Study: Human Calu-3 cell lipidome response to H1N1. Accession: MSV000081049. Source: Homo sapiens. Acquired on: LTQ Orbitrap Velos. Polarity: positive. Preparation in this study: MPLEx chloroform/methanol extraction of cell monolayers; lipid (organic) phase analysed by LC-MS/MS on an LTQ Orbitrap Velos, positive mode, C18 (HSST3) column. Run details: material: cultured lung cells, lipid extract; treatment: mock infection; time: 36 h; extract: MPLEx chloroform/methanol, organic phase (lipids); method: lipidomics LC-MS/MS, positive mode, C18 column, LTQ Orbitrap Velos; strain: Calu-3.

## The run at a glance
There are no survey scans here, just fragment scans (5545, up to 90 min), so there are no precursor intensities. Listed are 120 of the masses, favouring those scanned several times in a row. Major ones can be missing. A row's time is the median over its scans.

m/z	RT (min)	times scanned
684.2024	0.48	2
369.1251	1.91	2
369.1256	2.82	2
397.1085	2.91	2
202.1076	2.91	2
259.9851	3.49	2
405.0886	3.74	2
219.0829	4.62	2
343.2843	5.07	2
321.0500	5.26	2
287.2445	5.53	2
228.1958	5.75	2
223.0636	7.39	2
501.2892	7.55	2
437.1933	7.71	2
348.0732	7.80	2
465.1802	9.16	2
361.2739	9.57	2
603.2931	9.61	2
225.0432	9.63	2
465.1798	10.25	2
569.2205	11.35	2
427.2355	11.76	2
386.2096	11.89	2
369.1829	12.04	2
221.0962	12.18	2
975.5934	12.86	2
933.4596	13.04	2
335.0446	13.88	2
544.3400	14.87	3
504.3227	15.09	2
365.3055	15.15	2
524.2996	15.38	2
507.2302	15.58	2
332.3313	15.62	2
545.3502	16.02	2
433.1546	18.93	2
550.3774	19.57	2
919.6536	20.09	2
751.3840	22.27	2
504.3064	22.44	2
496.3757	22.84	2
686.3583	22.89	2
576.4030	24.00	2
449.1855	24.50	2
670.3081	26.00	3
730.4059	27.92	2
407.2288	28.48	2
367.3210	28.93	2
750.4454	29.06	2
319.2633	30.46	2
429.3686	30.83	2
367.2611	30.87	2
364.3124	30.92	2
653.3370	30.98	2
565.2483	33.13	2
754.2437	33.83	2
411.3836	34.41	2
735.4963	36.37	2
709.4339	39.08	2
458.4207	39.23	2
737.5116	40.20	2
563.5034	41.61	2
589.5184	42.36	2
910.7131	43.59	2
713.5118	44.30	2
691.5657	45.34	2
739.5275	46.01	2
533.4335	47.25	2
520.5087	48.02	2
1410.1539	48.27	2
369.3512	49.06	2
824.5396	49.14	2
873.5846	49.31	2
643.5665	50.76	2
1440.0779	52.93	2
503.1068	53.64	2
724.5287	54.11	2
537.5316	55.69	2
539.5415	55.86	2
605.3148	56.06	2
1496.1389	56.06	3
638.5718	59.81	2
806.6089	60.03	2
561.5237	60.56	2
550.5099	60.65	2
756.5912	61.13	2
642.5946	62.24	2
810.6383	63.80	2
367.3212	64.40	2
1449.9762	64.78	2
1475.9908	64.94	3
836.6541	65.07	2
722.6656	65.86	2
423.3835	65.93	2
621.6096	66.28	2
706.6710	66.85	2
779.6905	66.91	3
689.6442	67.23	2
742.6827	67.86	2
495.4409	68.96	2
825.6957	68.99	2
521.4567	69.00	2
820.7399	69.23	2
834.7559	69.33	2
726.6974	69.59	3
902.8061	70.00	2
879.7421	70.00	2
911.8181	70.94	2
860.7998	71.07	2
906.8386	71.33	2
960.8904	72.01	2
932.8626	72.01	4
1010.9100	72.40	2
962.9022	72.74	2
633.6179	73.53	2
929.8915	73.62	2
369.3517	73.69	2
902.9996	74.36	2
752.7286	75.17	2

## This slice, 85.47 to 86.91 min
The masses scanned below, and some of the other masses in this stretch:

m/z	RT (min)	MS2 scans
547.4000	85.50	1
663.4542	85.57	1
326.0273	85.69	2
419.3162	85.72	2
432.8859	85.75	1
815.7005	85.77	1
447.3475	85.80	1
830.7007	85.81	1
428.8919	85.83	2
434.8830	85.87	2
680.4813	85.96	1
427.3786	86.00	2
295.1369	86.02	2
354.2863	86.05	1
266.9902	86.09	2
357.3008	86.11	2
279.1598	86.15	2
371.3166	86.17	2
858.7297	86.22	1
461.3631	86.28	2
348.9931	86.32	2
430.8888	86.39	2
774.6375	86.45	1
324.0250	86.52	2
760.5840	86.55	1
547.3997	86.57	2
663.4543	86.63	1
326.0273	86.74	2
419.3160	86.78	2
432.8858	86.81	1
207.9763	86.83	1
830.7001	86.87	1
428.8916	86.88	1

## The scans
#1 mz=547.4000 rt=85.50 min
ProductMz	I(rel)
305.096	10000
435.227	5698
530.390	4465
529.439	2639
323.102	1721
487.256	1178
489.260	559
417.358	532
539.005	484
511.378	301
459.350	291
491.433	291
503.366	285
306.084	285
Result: Composition C33H55O6+; not identified further. A better scan would help confirm this. Much of the strong signal is not assigned to this ion.

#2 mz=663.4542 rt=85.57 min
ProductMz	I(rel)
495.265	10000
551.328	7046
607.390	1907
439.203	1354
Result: [M+H]+ of C42H63O4P, probably Tris(2,4-di-tert-butylphenyl)phosphate, CC(C)(C)c1ccc(OP(=O)(Oc2ccc(C(C)(C)C)cc2C(C)(C)C)Oc2ccc(C(C)(C)C)cc2C(C)(C)C)c(C(C)(C)C)c1. (p = 0.80).
Structure candidates for C42H63O4P [M+H]+, most likely first: 80% Tris(2,4-di-tert-butylphenyl)phosphate, CC(C)(C)c1ccc(OP(=O)(Oc2ccc(C(C)(C)C)cc2C(C)(C)C)Oc2ccc(C(C)(C)C)cc2C(C)(C)C)c(C(C)(C)C)c1; 4% tris(3,5-ditert-butylphenyl) phosphate, CC(C)(C)c1cc(OP(=O)(Oc2cc(C(C)(C)C)cc(C(C)(C)C)c2)Oc2cc(C(C)(C)C)cc(C(C)(C)C)c2)cc(C(C)(C)C)c1; 16% something else
Peak formulas, by exact mass: m/z 439.203 C26H32O4P+; m/z 495.265 C30H40O4P+ (C12H24 lost); m/z 551.328 C34H48O4P+ (C8H16 lost); m/z 607.390 C38H56O4P+ (C4H8 lost)

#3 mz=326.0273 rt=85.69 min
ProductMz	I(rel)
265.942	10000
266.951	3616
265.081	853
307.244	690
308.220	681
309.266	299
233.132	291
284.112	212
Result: Likely inorganic or metal-containing ion. A better scan would help confirm this. (p = 0.78)

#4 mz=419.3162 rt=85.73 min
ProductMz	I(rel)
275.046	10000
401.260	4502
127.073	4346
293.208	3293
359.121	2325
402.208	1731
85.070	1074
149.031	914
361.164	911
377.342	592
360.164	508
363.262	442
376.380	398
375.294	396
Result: Best ion formula, uncertain: C26H43O4+. A better scan would help confirm this. Much of the strong signal is not assigned to this ion.

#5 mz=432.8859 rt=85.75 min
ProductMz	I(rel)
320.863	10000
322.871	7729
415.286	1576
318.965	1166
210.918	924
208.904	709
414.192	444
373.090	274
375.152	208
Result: Likely inorganic or metal-containing ion. A better scan would help confirm this. (p = 0.78)

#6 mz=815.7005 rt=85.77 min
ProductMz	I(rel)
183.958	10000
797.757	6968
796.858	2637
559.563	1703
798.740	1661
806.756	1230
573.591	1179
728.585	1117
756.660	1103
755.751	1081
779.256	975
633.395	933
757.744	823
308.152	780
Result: Best ion formula, uncertain: C47H96N2O6P+.

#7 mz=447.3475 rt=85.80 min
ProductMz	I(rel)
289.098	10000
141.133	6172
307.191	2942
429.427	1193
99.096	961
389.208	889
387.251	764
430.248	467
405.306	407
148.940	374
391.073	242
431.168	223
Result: Best ion formula, uncertain: C28H47O4+. A better scan would help confirm this. Much of the strong signal is not assigned to this ion.

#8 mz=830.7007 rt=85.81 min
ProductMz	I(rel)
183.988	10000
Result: Best ion formula, uncertain: C48H97NO7P+. A better scan would help confirm this.

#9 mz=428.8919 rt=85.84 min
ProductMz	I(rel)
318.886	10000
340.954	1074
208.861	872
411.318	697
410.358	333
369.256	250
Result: Composition C9H16Cl6O4P+; not identified further. A better scan would help confirm this.

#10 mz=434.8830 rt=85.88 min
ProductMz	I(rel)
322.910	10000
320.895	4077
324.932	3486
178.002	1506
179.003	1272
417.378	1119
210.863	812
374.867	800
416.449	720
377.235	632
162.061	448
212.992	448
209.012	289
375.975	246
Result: Likely inorganic or metal-containing ion. A better scan would help confirm this. (p = 0.78)

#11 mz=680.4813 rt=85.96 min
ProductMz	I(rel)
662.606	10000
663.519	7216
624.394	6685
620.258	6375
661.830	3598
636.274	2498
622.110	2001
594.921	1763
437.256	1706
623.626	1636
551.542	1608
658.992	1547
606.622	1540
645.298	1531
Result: Best ion formula, uncertain: C42H67NO4P+. Another ion of the same compound would help confirm this.

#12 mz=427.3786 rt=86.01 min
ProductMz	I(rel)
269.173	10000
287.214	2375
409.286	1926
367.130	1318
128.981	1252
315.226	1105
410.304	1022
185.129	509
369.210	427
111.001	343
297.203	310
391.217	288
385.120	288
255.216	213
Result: Composition C26H51O4+; not identified further. A better scan would help confirm this. Much of the strong signal is not assigned to this ion.

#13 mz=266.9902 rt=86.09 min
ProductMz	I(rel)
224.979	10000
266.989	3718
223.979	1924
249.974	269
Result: Likely inorganic or metal-containing ion. (p = 0.80)

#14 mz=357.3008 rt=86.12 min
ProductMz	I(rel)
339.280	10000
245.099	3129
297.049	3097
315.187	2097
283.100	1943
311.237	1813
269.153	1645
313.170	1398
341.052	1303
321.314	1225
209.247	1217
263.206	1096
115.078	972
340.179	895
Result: Best ion formula, uncertain: C21H41O4+. A better scan would help confirm this.

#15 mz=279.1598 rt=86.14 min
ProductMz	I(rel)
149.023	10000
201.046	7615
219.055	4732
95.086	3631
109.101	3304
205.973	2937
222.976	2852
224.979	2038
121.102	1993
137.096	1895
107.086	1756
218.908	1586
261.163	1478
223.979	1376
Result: Likely formula C16H22O4 ([M+H]+, ion C16H23O4+). (p = 0.73).
Peak formulas, by exact mass: m/z 95.086 C7H11+ (C9H12O4 lost); m/z 107.086 C8H11+ (C8H12O4 lost); m/z 109.101 C8H13+ (C8H10O4 lost); m/z 121.102 C9H13+ (C7H10O4 lost); m/z 137.096 C9H13O+ (C7H10O3 lost); m/z 149.023 C8H5O3+ (C8H18O lost)

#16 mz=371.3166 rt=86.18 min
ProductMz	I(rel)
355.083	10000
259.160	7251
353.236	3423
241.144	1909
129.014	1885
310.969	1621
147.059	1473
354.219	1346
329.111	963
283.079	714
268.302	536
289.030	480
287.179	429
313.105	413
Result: Composition C22H43O4+; not identified further. A better scan would help confirm this. Much of the strong signal is not assigned to this ion.

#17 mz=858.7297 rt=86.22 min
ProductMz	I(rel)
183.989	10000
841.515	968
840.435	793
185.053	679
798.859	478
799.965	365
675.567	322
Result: Best ion formula, uncertain: C50H101NO7P+. Another ion of the same compound would help confirm this.

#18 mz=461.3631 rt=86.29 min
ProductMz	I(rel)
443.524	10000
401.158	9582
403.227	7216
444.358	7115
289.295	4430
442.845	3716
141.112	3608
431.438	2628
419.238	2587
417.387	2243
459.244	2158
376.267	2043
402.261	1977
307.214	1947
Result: Best ion formula, uncertain: C29H49O4+. A better scan would help confirm this.

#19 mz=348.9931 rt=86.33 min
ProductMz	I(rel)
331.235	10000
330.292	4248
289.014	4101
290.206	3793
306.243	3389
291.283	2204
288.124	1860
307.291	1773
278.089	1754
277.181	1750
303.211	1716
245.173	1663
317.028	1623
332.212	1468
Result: Likely inorganic or metal-containing ion. A better scan would help confirm this. (p = 0.78)

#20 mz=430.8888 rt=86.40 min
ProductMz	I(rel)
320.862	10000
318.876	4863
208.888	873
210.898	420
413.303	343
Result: Likely inorganic or metal-containing ion. A better scan would help confirm this. (p = 0.78)

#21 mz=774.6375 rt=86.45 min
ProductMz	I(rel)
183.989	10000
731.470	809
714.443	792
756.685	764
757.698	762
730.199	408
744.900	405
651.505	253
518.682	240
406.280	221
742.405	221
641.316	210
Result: Best ion formula, uncertain: C44H89NO7P+. A better scan would help confirm this.

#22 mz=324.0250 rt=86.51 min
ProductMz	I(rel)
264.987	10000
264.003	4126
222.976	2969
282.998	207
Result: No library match. Ranked ion formulas (unconfirmed): C8H16KNO8P+ 0.11. Losses from the precursor: C2H4O2 to 264.003.

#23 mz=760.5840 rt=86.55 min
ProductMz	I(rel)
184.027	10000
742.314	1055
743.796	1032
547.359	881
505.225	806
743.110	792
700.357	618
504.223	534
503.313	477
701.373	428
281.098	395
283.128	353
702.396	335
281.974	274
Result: Best ion formula, uncertain: C42H83NO8P+. A better scan would help confirm this.

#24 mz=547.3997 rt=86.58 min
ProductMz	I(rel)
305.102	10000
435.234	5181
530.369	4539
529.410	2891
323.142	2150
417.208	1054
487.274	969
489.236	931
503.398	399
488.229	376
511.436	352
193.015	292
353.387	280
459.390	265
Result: Composition C33H55O6+; not identified further. A better scan would help confirm this. Much of the strong signal is not assigned to this ion.

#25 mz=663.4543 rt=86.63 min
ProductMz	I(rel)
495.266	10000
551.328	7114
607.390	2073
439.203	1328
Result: [M+H]+ of C42H63O4P, probably Tris(2,4-di-tert-butylphenyl)phosphate, CC(C)(C)c1ccc(OP(=O)(Oc2ccc(C(C)(C)C)cc2C(C)(C)C)Oc2ccc(C(C)(C)C)cc2C(C)(C)C)c(C(C)(C)C)c1. (p = 0.80). Class: Organic phosphoric acids and derivatives.
Structure candidates for C42H63O4P [M+H]+, most likely first: 80% Tris(2,4-di-tert-butylphenyl)phosphate, CC(C)(C)c1ccc(OP(=O)(Oc2ccc(C(C)(C)C)cc2C(C)(C)C)Oc2ccc(C(C)(C)C)cc2C(C)(C)C)c(C(C)(C)C)c1; 4% tris(3,5-ditert-butylphenyl) phosphate, CC(C)(C)c1cc(OP(=O)(Oc2cc(C(C)(C)C)cc(C(C)(C)C)c2)Oc2cc(C(C)(C)C)cc(C(C)(C)C)c2)cc(C(C)(C)C)c1; 16% something else
Peak formulas, by exact mass: m/z 439.203 C26H32O4P+; m/z 495.266 C30H40O4P+ (C12H24 lost); m/z 551.328 C34H48O4P+ (C8H16 lost); m/z 607.390 C38H56O4P+ (C4H8 lost)

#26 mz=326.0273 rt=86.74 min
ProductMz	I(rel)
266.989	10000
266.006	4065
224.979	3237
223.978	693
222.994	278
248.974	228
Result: Likely inorganic or metal-containing ion. A better scan would help confirm this. (p = 0.78)

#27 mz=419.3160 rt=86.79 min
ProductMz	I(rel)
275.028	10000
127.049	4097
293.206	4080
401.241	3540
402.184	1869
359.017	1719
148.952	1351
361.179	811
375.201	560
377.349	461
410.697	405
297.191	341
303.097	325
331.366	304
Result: Best ion formula, uncertain: C26H43O4+. A better scan would help confirm this. Much of the strong signal is not assigned to this ion.

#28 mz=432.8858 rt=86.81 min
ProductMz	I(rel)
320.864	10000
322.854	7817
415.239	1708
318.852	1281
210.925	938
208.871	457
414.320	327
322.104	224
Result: Likely inorganic or metal-containing ion. (p = 0.80)

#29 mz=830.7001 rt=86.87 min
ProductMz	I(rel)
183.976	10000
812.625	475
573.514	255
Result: Best ion formula, uncertain: C48H97NO7P+. A better scan would help confirm this. (p = 0.81)

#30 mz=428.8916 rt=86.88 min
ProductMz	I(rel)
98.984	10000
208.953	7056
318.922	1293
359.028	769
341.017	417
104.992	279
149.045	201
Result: [M+H]+ of C9H15Cl6O4P; probably Tris(1,3-dichloro-2-propyl) phosphate, O=P(OC(CCl)CCl)(OC(CCl)CCl)OC(CCl)CCl or a near isomer. (p = 0.77). Class: Organic phosphoric acids and derivatives.
Structure candidates for C9H15Cl6O4P [M+H]+, most likely first: 40% Tris(1,3-dichloro-2-propyl) phosphate, O=P(OC(CCl)CCl)(OC(CCl)CCl)OC(CCl)CCl; 60% something else
Peak formulas, by exact mass: m/z 208.953 C3H8Cl2O4P+

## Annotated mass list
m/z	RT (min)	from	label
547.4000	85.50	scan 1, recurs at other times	probably C33H55O6+ (the spectrum may be mixed) (perhaps background, or a peak's tail)
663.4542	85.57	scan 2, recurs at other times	likely Tris(2,4-di-tert-butylphenyl)phosphate, C42H63O4P [M+H]+, usually a lab contaminant (perhaps background, or a peak's tail)
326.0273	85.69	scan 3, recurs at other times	probably an inorganic or metal-containing ion (perhaps background, or a peak's tail)
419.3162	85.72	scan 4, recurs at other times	tentatively C26H43O4+ (the spectrum may be mixed) (perhaps background, or a peak's tail)
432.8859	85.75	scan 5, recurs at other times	probably an inorganic or metal-containing ion (perhaps background, or a peak's tail)
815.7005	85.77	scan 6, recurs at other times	tentatively C47H96N2O6P+ (perhaps background, or a peak's tail)
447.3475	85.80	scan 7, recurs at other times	tentatively C28H47O4+ (the spectrum may be mixed) (perhaps background, or a peak's tail)
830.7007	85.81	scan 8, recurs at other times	tentatively C48H97NO7P+ (perhaps background, or a peak's tail)
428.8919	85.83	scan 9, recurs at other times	probably C9H16Cl6O4P+ (perhaps background, or a peak's tail)
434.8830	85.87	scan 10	probably an inorganic or metal-containing ion
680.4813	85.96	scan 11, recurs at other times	tentatively C42H67NO4P+ (perhaps background, or a peak's tail)
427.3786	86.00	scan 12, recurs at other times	probably C26H51O4+ (the spectrum may be mixed) (perhaps background, or a peak's tail)
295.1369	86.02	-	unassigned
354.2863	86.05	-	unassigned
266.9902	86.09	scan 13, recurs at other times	probably an inorganic or metal-containing ion (perhaps background, or a peak's tail)
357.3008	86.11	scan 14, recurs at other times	tentatively C21H41O4+ (perhaps background, or a peak's tail)
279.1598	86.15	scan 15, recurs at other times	probably C16H22O4 [M+H]+ (perhaps background, or a peak's tail)
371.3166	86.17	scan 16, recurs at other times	probably C22H43O4+ (the spectrum may be mixed) (perhaps background, or a peak's tail)
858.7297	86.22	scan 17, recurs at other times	tentatively C50H101NO7P+ (perhaps background, or a peak's tail)
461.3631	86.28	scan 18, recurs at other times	tentatively C29H49O4+ (perhaps background, or a peak's tail)
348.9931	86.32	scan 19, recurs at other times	probably an inorganic or metal-containing ion (perhaps background, or a peak's tail)
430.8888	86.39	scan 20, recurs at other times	probably an inorganic or metal-containing ion (perhaps background, or a peak's tail)
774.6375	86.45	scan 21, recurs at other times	tentatively C44H89NO7P+ (perhaps background, or a peak's tail)
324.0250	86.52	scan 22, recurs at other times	unassigned (perhaps background, or a peak's tail)
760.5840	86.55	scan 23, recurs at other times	tentatively C42H83NO8P+ (perhaps background, or a peak's tail)
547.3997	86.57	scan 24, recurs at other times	probably C33H55O6+ (the spectrum may be mixed) (perhaps background, or a peak's tail)
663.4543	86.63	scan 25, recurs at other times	likely Tris(2,4-di-tert-butylphenyl)phosphate, C42H63O4P [M+H]+, usually a lab contaminant (perhaps background, or a peak's tail)
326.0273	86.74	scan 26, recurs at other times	probably an inorganic or metal-containing ion (perhaps background, or a peak's tail)
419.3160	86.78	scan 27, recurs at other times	tentatively C26H43O4+ (the spectrum may be mixed) (perhaps background, or a peak's tail)
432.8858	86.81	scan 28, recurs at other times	probably an inorganic or metal-containing ion (perhaps background, or a peak's tail)
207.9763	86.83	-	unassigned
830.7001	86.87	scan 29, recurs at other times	tentatively C48H97NO7P+ (perhaps background, or a peak's tail)
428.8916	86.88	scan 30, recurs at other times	likely Tris(1,3-dichloro-2-propyl) phosphate or an isomer, C9H15Cl6O4P [M+H]+, usually a lab contaminant (perhaps background, or a peak's tail)